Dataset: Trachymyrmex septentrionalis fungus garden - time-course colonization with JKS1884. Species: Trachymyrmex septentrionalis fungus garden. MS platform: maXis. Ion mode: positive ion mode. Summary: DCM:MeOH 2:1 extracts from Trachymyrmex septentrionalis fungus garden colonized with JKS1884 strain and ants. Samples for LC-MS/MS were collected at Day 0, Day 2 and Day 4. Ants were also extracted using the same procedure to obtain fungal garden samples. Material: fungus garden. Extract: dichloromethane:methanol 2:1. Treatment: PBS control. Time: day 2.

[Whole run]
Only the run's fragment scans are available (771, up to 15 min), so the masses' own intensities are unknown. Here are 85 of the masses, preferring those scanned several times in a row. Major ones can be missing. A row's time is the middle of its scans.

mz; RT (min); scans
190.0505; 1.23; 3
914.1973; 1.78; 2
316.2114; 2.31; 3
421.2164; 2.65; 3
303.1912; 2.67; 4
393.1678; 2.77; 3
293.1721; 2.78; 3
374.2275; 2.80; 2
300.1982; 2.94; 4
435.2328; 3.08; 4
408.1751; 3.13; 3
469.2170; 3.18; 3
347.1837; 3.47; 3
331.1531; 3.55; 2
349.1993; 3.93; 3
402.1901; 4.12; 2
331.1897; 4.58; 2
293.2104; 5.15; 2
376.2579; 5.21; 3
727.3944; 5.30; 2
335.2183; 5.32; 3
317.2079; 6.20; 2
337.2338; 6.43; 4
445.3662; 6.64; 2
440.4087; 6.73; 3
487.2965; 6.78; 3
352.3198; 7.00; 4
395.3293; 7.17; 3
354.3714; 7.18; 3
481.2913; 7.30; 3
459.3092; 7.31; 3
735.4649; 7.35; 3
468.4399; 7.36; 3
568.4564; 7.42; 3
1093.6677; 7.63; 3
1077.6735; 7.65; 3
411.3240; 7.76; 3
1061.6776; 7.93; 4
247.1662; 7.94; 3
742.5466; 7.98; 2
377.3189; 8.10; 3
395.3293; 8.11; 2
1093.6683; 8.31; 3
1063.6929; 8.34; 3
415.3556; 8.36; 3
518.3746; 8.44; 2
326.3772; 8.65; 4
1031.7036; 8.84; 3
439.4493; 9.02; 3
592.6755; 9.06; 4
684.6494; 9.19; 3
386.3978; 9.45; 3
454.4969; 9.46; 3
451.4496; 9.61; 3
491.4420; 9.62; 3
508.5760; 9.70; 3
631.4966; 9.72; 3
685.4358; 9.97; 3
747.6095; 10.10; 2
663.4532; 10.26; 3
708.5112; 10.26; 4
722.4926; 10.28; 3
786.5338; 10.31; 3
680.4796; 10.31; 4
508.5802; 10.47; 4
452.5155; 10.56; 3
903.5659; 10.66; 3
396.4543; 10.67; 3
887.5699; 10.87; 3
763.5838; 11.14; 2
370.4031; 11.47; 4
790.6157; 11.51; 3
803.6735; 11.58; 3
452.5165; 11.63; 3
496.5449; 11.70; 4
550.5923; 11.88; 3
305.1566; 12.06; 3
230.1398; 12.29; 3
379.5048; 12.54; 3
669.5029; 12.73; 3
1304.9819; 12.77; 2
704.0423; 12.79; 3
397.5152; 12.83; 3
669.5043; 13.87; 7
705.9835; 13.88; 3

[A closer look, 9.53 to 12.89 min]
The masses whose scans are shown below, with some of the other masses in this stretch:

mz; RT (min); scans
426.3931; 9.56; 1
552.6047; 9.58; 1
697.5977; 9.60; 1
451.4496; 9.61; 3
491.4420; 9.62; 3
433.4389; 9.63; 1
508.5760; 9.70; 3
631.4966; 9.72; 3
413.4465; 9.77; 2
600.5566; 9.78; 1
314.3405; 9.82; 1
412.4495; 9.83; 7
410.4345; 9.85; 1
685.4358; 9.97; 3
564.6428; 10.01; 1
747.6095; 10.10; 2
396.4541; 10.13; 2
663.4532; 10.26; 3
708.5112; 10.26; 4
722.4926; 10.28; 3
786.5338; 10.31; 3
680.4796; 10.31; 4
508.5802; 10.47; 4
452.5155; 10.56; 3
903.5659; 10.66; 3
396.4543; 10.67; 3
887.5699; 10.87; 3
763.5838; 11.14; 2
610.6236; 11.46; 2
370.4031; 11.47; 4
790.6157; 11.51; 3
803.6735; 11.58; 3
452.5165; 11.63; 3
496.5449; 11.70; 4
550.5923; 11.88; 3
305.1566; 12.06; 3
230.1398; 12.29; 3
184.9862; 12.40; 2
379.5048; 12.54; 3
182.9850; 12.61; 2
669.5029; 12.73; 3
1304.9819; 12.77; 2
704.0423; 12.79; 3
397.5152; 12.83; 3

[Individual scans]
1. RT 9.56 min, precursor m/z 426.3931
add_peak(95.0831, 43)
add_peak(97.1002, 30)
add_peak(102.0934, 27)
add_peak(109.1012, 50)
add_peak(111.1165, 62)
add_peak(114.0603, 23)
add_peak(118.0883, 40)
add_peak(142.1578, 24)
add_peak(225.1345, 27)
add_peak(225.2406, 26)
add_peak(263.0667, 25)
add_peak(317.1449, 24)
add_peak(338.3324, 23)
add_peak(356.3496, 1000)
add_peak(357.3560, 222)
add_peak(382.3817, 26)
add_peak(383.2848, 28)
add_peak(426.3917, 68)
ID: Composition C26H52NO3+; not identified further. This scan alone may not settle the call.

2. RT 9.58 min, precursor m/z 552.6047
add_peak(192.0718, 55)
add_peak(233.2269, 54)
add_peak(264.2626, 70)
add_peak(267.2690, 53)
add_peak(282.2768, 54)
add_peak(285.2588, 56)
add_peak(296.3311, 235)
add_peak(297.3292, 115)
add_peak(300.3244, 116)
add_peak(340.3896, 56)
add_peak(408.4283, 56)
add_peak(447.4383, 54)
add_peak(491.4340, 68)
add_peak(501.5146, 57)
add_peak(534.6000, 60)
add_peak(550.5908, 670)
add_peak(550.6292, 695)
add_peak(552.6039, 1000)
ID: Formula: undetermined. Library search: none.

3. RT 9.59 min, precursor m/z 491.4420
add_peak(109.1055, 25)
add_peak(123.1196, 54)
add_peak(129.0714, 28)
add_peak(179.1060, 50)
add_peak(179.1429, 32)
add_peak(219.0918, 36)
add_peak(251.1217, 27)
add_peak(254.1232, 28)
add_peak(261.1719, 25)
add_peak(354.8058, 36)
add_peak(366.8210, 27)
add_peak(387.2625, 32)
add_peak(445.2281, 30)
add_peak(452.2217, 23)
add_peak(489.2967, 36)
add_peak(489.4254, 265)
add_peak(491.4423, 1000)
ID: Tentative composition C30H60NaO3+. This scan alone may not settle the call.

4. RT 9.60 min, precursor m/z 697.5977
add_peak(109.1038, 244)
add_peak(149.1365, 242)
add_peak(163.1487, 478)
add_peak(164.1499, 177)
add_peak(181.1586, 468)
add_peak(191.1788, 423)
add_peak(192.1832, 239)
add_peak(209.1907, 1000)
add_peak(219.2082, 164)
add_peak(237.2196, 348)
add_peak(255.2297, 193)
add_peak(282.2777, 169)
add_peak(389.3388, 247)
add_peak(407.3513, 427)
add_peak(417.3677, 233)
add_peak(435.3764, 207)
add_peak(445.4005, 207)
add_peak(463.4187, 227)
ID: Low-mass fragments fit 163.1487 C12H19+. Formula: undetermined. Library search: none.

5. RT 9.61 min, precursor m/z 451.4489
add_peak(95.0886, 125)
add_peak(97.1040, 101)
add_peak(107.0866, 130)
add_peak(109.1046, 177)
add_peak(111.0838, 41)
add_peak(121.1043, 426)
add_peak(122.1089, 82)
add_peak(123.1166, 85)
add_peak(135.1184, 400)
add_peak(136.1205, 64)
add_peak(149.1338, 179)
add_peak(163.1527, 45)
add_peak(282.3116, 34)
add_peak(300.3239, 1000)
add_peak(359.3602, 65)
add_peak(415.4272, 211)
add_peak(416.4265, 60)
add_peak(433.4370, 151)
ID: Tentative composition C30H59O2+. This scan alone may not settle the call. Much of the strong signal is not assigned to this ion.

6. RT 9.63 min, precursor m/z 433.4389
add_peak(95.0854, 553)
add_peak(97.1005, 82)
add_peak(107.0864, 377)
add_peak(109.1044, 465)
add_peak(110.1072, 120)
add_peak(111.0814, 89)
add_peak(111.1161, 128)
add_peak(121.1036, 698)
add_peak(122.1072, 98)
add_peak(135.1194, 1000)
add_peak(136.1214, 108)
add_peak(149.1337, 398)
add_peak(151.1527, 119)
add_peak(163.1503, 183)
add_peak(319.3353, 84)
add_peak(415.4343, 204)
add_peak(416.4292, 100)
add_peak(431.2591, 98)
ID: Tentative composition C30H57O+. Much of the strong signal is not assigned to this ion.

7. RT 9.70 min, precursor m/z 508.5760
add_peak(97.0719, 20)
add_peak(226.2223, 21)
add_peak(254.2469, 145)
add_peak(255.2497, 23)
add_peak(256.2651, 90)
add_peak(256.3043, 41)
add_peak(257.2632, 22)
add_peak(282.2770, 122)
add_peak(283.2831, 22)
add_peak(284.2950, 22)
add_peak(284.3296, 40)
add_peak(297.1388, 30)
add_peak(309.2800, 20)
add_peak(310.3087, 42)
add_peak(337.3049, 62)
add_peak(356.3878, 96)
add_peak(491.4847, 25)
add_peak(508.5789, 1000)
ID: Formula: undetermined. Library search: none.

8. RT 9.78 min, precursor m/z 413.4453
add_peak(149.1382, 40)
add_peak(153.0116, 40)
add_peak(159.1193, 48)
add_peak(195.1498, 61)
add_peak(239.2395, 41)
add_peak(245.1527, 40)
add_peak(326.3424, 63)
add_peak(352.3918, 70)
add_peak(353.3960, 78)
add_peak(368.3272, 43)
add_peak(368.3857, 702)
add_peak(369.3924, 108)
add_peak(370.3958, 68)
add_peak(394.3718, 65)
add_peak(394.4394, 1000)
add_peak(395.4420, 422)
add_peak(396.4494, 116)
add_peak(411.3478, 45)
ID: Tentative composition C26H57N2O+. Another ion of the same compound would help confirm this. Much of the strong signal is not assigned to this ion.

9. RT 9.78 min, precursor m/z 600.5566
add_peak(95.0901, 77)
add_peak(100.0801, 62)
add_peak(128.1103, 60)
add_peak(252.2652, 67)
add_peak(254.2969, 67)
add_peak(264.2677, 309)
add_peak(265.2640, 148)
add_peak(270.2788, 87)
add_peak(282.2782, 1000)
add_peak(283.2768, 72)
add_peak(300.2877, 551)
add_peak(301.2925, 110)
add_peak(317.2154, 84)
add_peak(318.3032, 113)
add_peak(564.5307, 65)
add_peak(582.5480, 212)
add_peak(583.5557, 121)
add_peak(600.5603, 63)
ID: Tentative composition C36H74NO5+. This scan alone may not settle the call.

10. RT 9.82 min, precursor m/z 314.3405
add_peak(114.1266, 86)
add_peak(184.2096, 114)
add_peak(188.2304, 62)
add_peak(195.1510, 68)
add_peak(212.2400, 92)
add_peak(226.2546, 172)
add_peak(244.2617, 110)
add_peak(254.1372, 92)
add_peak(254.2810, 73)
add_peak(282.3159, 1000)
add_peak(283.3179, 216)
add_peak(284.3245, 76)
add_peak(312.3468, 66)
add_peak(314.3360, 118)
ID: Tentative composition C20H44NO+. This scan alone may not settle the call.
Peaks: 226.2546 C15H32N+ (C5H12O lost) | 282.3159 C19H40N+ (CH4O lost)

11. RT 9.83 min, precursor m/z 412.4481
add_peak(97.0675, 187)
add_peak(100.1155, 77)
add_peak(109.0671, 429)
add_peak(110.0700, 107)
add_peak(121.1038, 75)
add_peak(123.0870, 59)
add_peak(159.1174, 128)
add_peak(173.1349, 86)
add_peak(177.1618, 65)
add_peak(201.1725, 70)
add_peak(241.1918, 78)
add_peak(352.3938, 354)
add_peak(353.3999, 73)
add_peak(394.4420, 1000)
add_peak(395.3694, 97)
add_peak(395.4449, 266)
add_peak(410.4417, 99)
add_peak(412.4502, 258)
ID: Composition C27H58NO+; not identified further. This scan alone may not settle the call.
Peaks: 352.3938 C24H50N+ (C3H8O lost) | 394.4420 C27H56N+ (H2O lost) | 412.4502 C27H58NO+ precursor

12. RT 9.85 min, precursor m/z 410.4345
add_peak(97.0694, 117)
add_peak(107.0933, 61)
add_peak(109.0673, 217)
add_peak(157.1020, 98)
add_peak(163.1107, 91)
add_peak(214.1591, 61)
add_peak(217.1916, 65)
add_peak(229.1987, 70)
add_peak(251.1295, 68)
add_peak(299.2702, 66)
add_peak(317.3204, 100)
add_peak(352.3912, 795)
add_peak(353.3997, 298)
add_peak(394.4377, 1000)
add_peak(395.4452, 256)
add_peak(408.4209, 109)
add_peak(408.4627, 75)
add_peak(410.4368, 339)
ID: Composition C27H56NO+; not identified further. This scan alone may not settle the call.

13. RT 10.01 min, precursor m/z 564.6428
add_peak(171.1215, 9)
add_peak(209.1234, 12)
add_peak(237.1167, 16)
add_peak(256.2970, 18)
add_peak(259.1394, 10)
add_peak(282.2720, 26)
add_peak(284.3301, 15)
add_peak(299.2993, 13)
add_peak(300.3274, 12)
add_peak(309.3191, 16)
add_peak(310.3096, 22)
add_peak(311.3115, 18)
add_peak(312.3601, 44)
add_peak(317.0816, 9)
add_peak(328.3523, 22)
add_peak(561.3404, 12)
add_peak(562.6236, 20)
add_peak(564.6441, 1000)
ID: Tentative composition C39H82N+.

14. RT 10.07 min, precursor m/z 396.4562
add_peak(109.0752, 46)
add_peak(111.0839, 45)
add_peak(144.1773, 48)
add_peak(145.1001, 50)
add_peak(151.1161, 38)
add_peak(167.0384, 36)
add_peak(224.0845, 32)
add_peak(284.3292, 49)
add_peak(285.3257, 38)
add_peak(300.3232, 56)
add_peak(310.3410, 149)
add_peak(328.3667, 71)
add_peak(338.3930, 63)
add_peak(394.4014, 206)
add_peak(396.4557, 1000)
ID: Tentative composition C27H58N+. This scan alone may not settle the call.

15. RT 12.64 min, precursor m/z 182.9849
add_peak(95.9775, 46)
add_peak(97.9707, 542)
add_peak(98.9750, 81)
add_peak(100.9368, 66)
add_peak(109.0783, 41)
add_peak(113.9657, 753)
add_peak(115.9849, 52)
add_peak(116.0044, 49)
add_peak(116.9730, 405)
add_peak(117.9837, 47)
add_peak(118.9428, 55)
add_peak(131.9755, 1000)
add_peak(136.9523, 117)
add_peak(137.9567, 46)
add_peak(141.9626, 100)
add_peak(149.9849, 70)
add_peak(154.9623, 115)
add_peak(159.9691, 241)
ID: Reads as inorganic or metal-containing ion.

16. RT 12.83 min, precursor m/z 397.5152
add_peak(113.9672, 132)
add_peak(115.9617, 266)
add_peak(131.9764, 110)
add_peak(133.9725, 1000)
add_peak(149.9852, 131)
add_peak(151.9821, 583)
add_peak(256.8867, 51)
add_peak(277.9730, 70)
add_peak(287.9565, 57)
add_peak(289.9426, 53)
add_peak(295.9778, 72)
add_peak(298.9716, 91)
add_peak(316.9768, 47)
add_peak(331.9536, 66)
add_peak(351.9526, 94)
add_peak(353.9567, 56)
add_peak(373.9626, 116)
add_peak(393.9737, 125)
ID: Reads as inorganic or metal-containing ion.

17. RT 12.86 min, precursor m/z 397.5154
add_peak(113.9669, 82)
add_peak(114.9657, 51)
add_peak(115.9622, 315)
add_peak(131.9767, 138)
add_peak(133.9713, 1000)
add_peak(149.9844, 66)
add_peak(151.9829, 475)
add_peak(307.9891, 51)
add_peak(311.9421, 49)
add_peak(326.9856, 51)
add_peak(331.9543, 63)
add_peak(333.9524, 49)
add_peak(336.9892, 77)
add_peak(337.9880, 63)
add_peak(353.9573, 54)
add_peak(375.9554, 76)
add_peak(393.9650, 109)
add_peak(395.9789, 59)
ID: Reads as inorganic or metal-containing ion.

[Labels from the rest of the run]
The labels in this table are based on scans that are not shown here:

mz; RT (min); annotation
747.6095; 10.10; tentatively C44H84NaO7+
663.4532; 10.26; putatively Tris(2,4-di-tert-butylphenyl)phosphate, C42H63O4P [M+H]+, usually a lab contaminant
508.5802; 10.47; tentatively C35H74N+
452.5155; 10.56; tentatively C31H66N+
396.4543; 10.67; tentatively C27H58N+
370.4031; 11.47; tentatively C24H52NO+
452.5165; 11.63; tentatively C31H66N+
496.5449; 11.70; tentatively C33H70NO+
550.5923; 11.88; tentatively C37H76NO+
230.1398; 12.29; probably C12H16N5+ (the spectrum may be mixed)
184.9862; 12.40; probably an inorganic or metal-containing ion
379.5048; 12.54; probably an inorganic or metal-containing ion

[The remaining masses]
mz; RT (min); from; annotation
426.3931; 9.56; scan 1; probably C26H52NO3+
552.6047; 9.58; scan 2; unassigned
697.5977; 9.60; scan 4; unassigned
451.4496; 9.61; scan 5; tentatively C30H59O2+ (the spectrum may be mixed)
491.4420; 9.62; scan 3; tentatively C30H60NaO3+
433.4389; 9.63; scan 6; tentatively C30H57O+ (the spectrum may be mixed)
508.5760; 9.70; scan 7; unassigned
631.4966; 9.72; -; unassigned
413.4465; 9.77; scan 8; tentatively C26H57N2O+ (the spectrum may be mixed)
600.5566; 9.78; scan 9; tentatively C36H74NO5+
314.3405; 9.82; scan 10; tentatively C20H44NO+
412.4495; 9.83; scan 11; probably C27H58NO+
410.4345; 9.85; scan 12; probably C27H56NO+
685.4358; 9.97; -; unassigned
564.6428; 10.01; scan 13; tentatively C39H82N+
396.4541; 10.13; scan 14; tentatively C27H58N+
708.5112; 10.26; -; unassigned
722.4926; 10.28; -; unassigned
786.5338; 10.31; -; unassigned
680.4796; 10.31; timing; probably [M+NH4]+ of the molecule that gives 663.4532 (putatively Tris(2,4-di-tert-butylphenyl)phosphate), usually a lab contaminant
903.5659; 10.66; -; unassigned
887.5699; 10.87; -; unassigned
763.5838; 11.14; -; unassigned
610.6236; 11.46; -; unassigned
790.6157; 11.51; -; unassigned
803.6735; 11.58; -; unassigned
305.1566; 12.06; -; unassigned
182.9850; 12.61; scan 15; probably an inorganic or metal-containing ion
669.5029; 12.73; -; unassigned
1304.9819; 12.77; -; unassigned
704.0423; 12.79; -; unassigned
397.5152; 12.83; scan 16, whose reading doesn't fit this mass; unassigned

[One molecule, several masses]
- At 10.26 min, 2 masses probably come from one molecule, putatively Tris(2,4-di-tert-butylphenyl)phosphate (C42H63O4P), usually a lab contaminant: 663.4532 [M+H]+ and 680.4796 [M+NH4]+.